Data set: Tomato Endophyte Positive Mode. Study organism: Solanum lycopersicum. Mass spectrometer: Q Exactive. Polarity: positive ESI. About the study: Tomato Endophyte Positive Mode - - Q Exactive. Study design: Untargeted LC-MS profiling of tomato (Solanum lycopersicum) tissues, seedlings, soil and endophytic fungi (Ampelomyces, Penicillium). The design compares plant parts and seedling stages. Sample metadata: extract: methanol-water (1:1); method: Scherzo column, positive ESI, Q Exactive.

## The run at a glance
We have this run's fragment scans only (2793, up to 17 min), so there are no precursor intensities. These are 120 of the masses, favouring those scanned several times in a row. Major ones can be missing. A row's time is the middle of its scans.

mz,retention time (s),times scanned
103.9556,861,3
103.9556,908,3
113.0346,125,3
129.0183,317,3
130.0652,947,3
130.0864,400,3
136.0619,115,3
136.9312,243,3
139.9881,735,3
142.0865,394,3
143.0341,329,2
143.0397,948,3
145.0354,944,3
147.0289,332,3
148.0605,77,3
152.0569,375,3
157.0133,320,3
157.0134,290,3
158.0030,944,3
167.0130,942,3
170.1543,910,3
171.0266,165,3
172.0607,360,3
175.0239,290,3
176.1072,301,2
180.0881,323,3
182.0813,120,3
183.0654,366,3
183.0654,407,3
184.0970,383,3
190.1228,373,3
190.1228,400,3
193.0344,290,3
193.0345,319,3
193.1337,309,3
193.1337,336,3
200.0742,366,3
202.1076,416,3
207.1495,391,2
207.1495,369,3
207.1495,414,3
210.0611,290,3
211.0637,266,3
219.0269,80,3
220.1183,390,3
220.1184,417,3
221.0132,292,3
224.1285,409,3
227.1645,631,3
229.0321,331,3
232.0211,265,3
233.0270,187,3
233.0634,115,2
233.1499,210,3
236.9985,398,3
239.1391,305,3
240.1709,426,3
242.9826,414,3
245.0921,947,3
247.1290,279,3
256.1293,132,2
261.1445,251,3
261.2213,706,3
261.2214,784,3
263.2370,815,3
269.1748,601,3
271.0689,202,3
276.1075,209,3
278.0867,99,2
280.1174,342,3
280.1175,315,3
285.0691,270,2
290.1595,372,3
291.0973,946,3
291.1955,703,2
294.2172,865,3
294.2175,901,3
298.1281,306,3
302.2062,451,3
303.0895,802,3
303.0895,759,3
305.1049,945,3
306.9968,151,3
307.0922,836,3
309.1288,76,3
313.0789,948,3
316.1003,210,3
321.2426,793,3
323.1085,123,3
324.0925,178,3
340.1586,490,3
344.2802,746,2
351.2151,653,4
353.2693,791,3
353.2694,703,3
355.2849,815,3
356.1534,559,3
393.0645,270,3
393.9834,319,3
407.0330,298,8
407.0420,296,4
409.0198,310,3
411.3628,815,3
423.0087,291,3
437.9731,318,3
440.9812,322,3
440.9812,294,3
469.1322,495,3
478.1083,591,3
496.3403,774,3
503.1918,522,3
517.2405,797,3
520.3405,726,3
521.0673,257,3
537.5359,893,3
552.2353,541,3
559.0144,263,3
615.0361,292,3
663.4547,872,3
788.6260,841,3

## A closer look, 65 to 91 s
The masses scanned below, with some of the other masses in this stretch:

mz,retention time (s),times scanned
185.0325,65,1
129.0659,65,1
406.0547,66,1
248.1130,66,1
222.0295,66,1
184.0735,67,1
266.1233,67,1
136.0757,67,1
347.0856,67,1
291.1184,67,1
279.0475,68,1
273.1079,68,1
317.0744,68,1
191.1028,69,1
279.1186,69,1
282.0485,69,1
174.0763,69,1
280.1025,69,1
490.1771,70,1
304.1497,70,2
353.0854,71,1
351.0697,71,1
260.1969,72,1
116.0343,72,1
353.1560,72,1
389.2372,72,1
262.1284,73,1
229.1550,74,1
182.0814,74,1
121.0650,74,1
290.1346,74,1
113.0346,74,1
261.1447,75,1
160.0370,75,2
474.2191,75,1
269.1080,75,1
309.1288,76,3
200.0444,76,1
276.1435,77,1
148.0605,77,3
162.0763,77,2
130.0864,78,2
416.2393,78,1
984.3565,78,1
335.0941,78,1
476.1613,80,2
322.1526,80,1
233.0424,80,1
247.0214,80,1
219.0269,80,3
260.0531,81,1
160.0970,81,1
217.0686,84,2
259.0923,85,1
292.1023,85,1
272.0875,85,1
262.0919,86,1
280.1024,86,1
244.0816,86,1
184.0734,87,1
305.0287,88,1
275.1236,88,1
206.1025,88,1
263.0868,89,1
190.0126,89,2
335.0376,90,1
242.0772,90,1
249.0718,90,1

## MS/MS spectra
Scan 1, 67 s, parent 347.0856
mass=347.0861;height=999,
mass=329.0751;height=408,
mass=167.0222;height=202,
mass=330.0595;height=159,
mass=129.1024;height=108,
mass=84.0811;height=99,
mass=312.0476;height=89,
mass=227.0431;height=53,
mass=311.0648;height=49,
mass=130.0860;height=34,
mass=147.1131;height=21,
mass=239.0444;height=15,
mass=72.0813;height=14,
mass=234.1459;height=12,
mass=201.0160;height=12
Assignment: Mass differences fit NH3 to 330.0595, H2O to 329.0751, H2O + NH3 to 312.0476, C6H12O6 to 167.0222. Tentatively NC(=O)CCC(NCC(=O)C(O)C(O)C(O)CO)C(=O)O or a related isomer (C11H20N2O8, [M+K]+). This ion alone may not settle the call.

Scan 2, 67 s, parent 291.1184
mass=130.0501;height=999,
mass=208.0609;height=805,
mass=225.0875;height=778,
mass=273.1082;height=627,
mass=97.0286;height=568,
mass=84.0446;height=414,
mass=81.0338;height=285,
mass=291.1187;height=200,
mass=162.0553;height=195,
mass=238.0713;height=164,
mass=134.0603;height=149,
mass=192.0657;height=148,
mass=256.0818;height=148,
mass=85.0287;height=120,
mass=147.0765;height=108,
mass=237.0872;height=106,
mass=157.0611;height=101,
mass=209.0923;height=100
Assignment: Mass differences fit H2O to 273.1082, H2O + NH3 to 256.0818, 3 H2O to 237.0872. Fragment formulas: 273.1082 C11H17N2O6+, 225.0875 C10H13N2O4+, 208.0609 C10H10NO4+, 130.0501 C5H8NO3+, 97.0286 C5H5O2+, 84.0446 C4H6NO+. Ion C11H19N2O7+, likely [M+H]+ of C11H18N2O7; structure open. Class: Carboxylic acids and derivatives.
Structure candidates, most likely first:
Chrysopine, NC(=O)CCC1NCC2(OCC(O)C(O)C2O)OC1=O as [M+H]+: 25%
NC(=O)CCC(NCC(=O)C(O)C(O)C(O)CO)C(=O)O as [M+H-H2O]+: 21%
not listed: 54%

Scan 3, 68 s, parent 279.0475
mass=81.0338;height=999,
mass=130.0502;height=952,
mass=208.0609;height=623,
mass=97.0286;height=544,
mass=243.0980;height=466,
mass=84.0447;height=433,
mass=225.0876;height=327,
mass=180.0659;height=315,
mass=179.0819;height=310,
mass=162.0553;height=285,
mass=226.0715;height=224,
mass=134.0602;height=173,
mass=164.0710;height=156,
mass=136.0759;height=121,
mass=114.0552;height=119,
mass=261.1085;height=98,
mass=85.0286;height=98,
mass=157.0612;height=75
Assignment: Ion formula probably C11H12NaO7+. This ion alone may not settle the call. Some main peaks are unassigned, so the spectrum may be mixed.

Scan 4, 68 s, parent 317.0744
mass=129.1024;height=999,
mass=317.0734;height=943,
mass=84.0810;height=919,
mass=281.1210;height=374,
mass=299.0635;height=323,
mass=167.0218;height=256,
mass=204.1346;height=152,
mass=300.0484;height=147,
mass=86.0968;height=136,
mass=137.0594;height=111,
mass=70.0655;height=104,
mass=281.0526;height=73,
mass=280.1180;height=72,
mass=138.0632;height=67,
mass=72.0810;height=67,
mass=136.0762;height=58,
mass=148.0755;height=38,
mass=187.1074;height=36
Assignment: Mass differences fit NH3 to 300.0484, H2O to 299.0635. Ion C10H18KN2O7+, likely [M+K]+ of C10H18N2O7; structure open. This ion alone may not settle the call.

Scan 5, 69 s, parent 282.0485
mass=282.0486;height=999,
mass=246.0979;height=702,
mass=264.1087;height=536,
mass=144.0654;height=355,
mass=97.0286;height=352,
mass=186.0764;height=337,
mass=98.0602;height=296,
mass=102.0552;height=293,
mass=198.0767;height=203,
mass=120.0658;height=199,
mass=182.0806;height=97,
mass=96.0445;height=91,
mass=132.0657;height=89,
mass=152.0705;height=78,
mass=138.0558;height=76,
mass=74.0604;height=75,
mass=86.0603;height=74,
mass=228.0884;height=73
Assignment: Fragments with one fitting formula: 144.0654 C6H10NO3+, 120.0658 C4H10NO3+, 102.0552 C4H8NO2+, 98.0602 C5H8NO+, 97.0286 C5H5O2+.

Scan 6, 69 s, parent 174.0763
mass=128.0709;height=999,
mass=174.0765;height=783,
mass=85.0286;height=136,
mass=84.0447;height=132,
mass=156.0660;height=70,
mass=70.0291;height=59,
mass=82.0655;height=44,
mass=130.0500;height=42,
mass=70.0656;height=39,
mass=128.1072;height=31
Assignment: Assigned product ions: 156.0660 C7H10NO3+, 130.0500 C5H8NO3+, 128.0709 C6H10NO2+, 85.0286 C4H5O2+, 84.0447 C4H6NO+, 82.0655 C5H8N+. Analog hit: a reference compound | CCCNC(CCC(=O)O)C(=O)O | [M+H]+ | delta -16.0313 | -CH4. 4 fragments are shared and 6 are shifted. That gives C7H11NO4 ([M+H]+). The scaffold is a hypothesis.

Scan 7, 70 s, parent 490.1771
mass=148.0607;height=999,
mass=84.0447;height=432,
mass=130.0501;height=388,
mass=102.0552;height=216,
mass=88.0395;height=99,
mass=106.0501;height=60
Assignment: Likely magnesium adduct ion: MgC17H30N4O11+.

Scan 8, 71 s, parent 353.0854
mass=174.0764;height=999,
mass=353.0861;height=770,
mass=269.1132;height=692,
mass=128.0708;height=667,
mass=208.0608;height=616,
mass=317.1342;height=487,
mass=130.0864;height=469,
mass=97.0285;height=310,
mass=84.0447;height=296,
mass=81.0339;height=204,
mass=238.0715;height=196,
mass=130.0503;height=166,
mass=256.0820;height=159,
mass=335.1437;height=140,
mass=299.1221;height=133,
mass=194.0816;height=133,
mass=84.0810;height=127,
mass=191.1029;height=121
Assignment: Fragments with one fitting formula: 130.0864 C6H12NO2+, 128.0708 C6H10NO2+, 97.0285 C5H5O2+, 84.0447 C4H6NO+, 81.0339 C5H5O+.

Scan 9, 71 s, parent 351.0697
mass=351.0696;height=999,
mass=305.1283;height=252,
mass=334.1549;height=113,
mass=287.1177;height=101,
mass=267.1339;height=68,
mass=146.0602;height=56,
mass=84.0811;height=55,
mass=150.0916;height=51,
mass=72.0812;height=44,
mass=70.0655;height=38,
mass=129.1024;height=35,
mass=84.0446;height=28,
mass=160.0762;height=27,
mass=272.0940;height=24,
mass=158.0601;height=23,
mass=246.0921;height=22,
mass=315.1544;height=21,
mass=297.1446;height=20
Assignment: Fragments with one fitting formula: 150.0916 C9H12NO+, 129.1024 C6H13N2O+, 84.0811 C5H10N+, 72.0812 C4H10N+, 70.0655 C4H8N+.

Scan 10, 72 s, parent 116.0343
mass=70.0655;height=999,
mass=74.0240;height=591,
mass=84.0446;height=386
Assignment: Mass differences fit C2H2O to 74.0240. Ion C4H6NO3+, likely [M+H]+ of C4H5NO3; structure open.

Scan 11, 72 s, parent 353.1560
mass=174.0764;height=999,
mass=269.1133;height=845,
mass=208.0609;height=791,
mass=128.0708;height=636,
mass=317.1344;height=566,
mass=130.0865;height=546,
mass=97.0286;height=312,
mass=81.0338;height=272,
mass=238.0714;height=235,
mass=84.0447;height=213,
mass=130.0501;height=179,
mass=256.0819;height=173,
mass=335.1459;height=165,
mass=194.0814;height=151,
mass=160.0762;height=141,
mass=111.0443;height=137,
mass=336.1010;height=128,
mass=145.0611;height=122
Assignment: Fragment formulas: 317.1344 C13H21N2O7+, 269.1133 C12H17N2O5+, 208.0609 C10H10NO4+, 174.0764 C7H12NO4+, 130.0865 C6H12NO2+, 128.0708 C6H10NO2+. Ion C13H25N2O9+, likely [M+H]+ of C13H24N2O9; structure open. Class: Carboxylic acids and derivatives.

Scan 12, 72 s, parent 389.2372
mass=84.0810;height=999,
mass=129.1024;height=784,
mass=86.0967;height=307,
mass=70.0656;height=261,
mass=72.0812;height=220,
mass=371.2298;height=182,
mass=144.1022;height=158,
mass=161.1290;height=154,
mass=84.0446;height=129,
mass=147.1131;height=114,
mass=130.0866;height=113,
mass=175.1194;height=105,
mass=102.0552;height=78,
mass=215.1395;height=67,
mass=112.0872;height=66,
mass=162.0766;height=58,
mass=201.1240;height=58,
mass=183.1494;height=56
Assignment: Assigned ions: 129.1024 C6H13N2O+, 84.0810 C5H10N+. Tentatively glutamylleucyllysine, CC(C)CC(NC(=O)C(N)CCC(=O)O)C(=O)NC(CCCCN)C(=O)O or a related isomer (C17H32N4O6, [M+H]+). Class: Polypeptides.
Structure candidates for C17H32N4O6 [M+H]+, most likely first:
glutamylleucyllysine, CC(C)CC(NC(=O)C(N)CCC(=O)O)C(=O)NC(CCCCN)C(=O)O: 21%
leucylglutamyllysine, CC(C)CC(N)C(=O)NC(CCC(=O)O)C(=O)NC(CCCCN)C(=O)O: 9%
glutamylisoleucyllysine, CCC(C)C(NC(=O)C(N)CCC(=O)O)C(=O)NC(CCCCN)C(=O)O: 6%
IEK, CCC(C)C(N)C(=O)NC(CCC(=O)O)C(=O)NC(CCCCN)C(=O)O: 4%
not listed: 60%

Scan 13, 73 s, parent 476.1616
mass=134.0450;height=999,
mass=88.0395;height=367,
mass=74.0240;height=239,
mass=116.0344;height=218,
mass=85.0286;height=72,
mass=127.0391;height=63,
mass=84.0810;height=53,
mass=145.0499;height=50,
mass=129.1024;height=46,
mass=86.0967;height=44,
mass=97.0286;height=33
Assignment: Fragments with one fitting formula: 127.0391 C6H7O3+, 116.0344 C4H6NO3+, 88.0395 C3H6NO2+, 85.0286 C4H5O2+, 74.0240 C2H4NO2+.

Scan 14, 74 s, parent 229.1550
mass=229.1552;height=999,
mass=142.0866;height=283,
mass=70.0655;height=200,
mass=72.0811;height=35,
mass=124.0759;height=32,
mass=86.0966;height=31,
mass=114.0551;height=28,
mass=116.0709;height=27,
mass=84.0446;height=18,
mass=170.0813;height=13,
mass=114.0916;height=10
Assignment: [M]+ of C11H21N2O3, probably Tmap, CC(C(=O)N1CCCC1C(=O)[O-])[N+](C)(C)C. Class: Carboxylic acids and derivatives.
Structure candidates for C11H20N2O3 [M]+, most likely first:
Tmap, CC(C(=O)N1CCCC1C(=O)[O-])[N+](C)(C)C: 71%
not listed: 29%

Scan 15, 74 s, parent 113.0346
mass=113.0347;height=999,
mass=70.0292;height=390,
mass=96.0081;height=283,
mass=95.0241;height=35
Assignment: Mass differences fit NH3 to 96.0081, HNCO to 70.0292. Fragments: 96.0081 C4H2NO2+, 70.0292 C3H4NO+. [M+H]+ of C4H4N2O2, probably Uracil, O=c1cc[nH]c(=O)[nH]1.
Structure candidates for C4H4N2O2 [M+H]+, most likely first:
Uracil, O=c1cc[nH]c(=O)[nH]1: 80%
not listed: 20%

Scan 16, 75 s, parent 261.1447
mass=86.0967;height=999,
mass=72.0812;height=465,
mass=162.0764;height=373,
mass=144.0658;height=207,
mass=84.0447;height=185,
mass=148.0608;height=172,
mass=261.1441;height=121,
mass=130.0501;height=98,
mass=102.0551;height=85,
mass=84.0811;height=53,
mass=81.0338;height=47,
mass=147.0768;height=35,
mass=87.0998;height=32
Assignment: Assigned product ions: 162.0764 C6H12NO4+, 86.0967 C5H12N+, 72.0812 C4H10N+. Ion C11H21N2O5+, likely [M+H]+ of C11H20N2O5; structure open.

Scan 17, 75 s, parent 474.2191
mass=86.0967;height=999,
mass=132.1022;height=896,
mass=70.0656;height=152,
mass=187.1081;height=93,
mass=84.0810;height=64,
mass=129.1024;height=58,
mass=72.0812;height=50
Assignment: Ion formula probably C19H32N5O9+. This ion alone may not settle the call.

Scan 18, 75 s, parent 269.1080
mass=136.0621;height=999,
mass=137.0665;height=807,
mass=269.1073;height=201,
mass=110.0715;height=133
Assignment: Mass differences fit C5H8O4 to 137.0665. Fragments with one fitting formula: 110.0715 C5H8N3+.

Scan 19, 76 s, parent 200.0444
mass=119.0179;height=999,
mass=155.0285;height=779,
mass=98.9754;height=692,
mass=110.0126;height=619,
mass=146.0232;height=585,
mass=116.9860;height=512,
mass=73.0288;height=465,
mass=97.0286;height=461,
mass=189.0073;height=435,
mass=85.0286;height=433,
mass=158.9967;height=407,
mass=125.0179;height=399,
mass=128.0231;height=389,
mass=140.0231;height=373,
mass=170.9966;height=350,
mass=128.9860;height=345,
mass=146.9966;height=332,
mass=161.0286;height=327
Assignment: Mass differences fit C2H4O2 to 140.0231. Fragments with one fitting formula: 97.0286 C5H5O2+.

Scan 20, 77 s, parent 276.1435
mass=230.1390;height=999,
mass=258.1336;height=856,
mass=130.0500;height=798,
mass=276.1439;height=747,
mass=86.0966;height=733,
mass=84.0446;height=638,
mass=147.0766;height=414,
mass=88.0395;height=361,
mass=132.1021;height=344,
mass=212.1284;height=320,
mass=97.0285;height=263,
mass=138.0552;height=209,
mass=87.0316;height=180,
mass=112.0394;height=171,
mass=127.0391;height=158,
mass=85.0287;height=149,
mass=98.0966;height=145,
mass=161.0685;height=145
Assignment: Mass differences fit H2O to 258.1336, CH2O2 to 230.1390, CH2O2 + H2O to 212.1284. Assigned product ions: 258.1336 C12H20NO5+, 230.1390 C11H20NO4+, 130.0500 C5H8NO3+. Ion formula probably C12H22NO6+.

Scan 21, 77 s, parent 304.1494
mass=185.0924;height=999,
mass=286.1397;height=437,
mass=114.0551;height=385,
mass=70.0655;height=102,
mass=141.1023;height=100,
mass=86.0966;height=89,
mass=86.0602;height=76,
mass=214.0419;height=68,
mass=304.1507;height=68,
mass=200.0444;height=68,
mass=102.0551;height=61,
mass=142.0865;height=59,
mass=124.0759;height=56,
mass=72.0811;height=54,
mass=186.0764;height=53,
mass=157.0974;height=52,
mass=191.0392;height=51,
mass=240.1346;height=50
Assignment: Mass differences fit H2O to 286.1397. Assigned ions: 286.1397 C12H20N3O5+, 185.0924 C8H13N2O3+. [M+H]+ of C12H21N3O6, probably Nicotianamine, NC(CCNC(CCN1CCC1C(=O)O)C(=O)O)C(=O)O. Class: Carboxylic acids and derivatives.
Structure candidates for C12H21N3O6 [M+H]+, most likely first:
Nicotianamine, NC(CCNC(CCN1CCC1C(=O)O)C(=O)O)C(=O)O: 74%
not listed: 26%

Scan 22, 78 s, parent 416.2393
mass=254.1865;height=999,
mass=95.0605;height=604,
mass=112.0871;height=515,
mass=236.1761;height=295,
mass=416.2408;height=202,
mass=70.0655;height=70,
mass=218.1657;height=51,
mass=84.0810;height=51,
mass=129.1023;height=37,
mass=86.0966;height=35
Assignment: Mass differences fit C6H10O5 to 254.1865, C6H12O6 to 236.1761. Assigned ions: 254.1865 C13H24N3O2+, 236.1761 C13H22N3O+, 218.1657 C13H20N3+, 112.0871 C5H10N3+, 95.0605 C5H7N2+, 70.0655 C4H8N+. Ion C19H34N3O7+, likely [M+H]+ of C19H33N3O7; structure open.

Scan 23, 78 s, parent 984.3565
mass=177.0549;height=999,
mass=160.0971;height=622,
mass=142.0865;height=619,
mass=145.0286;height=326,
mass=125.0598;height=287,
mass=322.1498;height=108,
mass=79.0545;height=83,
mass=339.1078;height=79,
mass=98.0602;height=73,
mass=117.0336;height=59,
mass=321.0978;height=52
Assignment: Peaks explained: 177.0549 C10H9O3+, 160.0971 C7H14NO3+, 145.0286 C9H5O2+, 142.0865 C7H12NO2+. Ion formula probably C41H62NO26+.

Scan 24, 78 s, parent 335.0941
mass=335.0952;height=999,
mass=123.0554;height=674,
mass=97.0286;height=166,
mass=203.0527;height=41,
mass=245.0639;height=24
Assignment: Fragments with one fitting formula: 123.0554 C6H7N2O+, 97.0286 C5H5O2+.

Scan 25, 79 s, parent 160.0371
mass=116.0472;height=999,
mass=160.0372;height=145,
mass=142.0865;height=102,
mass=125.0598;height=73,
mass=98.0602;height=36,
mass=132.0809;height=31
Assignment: Ion C7H7NNaO2+, likely [M+Na]+ of C7H7NO2; structure open.
Structure candidates for C7H7NO2 [M+Na]+, most likely first:
2-Pyridylacetic acid, O=C(O)Cc1ccccn1: 12%
6-methylpyridine-2-carboxylic acid, Cc1cccc(C(=O)O)n1: 6%
not listed: 82%

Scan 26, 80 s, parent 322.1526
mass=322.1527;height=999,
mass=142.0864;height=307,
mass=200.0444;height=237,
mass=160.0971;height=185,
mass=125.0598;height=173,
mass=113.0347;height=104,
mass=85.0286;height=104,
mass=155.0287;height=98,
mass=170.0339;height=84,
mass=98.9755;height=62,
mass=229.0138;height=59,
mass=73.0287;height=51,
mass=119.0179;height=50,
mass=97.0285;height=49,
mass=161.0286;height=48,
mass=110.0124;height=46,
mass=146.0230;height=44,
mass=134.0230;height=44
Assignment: Fragments with one fitting formula: 160.0971 C7H14NO3+, 142.0864 C7H12NO2+, 125.0598 C7H9O2+, 113.0347 C4H5N2O2+, 85.0286 C4H5O2+.

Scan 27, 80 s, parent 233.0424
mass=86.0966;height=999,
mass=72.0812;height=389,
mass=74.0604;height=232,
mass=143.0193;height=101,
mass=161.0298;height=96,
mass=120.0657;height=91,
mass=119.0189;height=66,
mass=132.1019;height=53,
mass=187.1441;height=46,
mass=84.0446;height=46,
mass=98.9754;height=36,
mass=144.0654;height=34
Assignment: Fragments with one fitting formula: 74.0604 C3H8NO+, 72.0812 C4H10N+.

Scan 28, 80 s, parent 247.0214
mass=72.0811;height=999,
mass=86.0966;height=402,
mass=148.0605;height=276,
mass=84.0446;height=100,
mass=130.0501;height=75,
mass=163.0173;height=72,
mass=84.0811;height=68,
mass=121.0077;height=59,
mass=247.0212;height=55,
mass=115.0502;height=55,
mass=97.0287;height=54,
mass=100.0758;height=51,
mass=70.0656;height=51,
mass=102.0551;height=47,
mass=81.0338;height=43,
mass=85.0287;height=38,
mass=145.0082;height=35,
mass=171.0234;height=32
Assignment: Fragments with one fitting formula: 130.0501 C5H8NO3+, 115.0502 C4H7N2O2+, 97.0287 C5H5O2+, 84.0446 C4H6NO+, 70.0656 C4H8N+.

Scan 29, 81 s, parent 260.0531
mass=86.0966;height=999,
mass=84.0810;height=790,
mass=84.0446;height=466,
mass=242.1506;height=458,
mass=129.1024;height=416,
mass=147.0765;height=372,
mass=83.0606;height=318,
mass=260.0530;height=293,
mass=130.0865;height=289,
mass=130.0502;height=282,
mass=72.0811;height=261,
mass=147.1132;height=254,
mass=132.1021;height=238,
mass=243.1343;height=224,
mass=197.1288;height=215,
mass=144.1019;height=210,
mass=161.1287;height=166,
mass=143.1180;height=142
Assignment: Ion formula probably C11H11NNaO5+. This ion alone may not settle the call. Some main peaks are unassigned, so the spectrum may be mixed.

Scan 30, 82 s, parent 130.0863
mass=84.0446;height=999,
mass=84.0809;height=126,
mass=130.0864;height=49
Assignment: Mass differences fit CH2O2 to 84.0809, C2H6O to 84.0446. Assigned product ions: 84.0809 C5H10N+, 84.0446 C4H6NO+. Tentatively Pipecolic acid, O=C(O)C1CCCCN1 (C6H11NO2, [M+H]+). Class: Carboxylic acids and derivatives.
Structure candidates for C6H11NO2 [M+H]+, most likely first:
Pipecolic acid, O=C(O)C1CCCCN1: 65%
not listed: 35%

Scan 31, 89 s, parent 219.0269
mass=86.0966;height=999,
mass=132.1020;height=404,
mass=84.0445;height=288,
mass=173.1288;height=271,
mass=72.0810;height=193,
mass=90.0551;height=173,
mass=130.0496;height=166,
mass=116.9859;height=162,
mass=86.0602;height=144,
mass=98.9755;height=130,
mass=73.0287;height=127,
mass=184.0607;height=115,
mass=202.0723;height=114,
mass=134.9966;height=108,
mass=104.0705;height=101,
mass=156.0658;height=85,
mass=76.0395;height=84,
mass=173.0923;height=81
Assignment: Fragments with one fitting formula: 130.0496 C5H8NO3+, 90.0551 C3H8NO2+, 86.0602 C4H8NO+, 84.0445 C4H6NO+, 73.0287 C3H5O2+.

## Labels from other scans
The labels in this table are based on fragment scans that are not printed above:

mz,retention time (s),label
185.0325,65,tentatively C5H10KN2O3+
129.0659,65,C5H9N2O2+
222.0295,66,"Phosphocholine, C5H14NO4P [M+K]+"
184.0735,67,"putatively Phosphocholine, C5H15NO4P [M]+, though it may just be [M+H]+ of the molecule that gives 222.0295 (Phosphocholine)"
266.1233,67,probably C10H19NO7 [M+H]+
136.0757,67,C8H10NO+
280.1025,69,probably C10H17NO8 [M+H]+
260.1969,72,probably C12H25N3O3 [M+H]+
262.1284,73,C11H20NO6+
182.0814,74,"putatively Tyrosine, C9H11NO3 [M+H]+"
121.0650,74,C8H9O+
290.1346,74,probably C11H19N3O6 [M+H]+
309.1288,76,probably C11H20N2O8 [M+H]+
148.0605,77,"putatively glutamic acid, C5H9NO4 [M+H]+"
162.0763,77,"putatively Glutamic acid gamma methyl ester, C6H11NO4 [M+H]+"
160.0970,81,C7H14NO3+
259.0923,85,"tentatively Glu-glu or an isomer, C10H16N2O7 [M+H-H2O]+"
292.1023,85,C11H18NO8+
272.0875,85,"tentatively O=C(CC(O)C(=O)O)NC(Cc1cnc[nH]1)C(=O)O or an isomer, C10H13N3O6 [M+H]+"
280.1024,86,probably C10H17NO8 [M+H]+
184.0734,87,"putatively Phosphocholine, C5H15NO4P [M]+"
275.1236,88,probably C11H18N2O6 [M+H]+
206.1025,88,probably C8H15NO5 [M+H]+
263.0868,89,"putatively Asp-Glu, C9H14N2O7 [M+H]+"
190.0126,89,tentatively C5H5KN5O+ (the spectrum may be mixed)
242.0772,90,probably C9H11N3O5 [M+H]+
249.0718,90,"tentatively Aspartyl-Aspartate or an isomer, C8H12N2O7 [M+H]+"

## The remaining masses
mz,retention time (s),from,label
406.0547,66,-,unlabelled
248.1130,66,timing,probably [M+H-H2O]+ of the molecule that gives 266.1233 (C10H19NO7)
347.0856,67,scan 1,"tentatively NC(=O)CCC(NCC(=O)C(O)C(O)C(O)CO)C(=O)O or an isomer, C11H20N2O8 [M+K]+"
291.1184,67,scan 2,probably C11H18N2O7 [M+H]+
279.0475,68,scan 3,tentatively C11H12NaO7+ (the spectrum may be mixed)
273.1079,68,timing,probably [M+H-H2O]+ of the molecule that gives 291.1184 (C11H18N2O7)
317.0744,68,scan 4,probably C10H18N2O7 [M+K]+
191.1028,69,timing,probably [M+NH4]+ of the molecule that gives 174.0763 (C7H11NO4)
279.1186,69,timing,probably [M+H]+ of the molecule that gives 317.0744 (C10H18N2O7)
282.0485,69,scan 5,unlabelled
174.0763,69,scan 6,probably C7H11NO4 [M+H]+
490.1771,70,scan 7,probably a magnesium adduct ion
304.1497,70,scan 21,"likely Nicotianamine, C12H21N3O6 [M+H]+"
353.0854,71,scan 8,unlabelled
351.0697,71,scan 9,unlabelled
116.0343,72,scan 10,probably C4H5NO3 [M+H]+
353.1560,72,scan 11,probably C13H24N2O9 [M+H]+
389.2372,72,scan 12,"tentatively glutamylleucyllysine or an isomer, C17H32N4O6 [M+H]+"
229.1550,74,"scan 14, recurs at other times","likely Tmap, C11H21N2O3 [M]+ (perhaps background, or a peak's tail)"
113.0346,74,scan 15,"likely Uracil, C4H4N2O2 [M+H]+"
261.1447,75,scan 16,probably C11H20N2O5 [M+H]+
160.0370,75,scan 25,probably C7H7NO2 [M+Na]+
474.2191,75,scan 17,tentatively C19H32N5O9+
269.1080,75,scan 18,unlabelled
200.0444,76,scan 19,unlabelled
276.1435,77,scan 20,tentatively C12H22NO6+
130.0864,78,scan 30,"tentatively Pipecolic acid, C6H11NO2 [M+H]+"
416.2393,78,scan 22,probably C19H33N3O7 [M+H]+
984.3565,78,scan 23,tentatively C41H62NO26+
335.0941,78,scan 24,unlabelled
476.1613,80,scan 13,unlabelled
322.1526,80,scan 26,unlabelled
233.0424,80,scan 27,unlabelled
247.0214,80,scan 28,unlabelled
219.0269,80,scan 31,unlabelled
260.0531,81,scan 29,tentatively C11H11NNaO5+ (the spectrum may be mixed)
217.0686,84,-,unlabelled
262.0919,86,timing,probably [M+H-H2O]+ of the molecule that gives 280.1024 (C10H17NO8)
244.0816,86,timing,probably [M+H-2H2O]+ of the molecule that gives 280.1024 (C10H17NO8)
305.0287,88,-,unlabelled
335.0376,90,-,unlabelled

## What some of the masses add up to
- At 67 s, 2 masses probably come from one molecule, C10H19NO7: 266.1233 [M+H]+ and 248.1130 [M+H-H2O]+.
- At 67 s, 2 masses probably come from one molecule, C11H18N2O7: 291.1184 [M+H]+ and 273.1079 [M+H-H2O]+.
- At 68 s, 2 masses probably come from one molecule, C10H18N2O7: 317.0744 [M+K]+ and 279.1186 [M+H]+.
- At 69 s, 2 masses probably come from one molecule, C7H11NO4: 174.0763 [M+H]+ and 191.1028 [M+NH4]+.
- At 86 s, 3 masses probably come from one molecule, C10H17NO8: 280.1024 [M+H]+, 262.0919 [M+H-H2O]+ and 244.0816 [M+H-2H2O]+.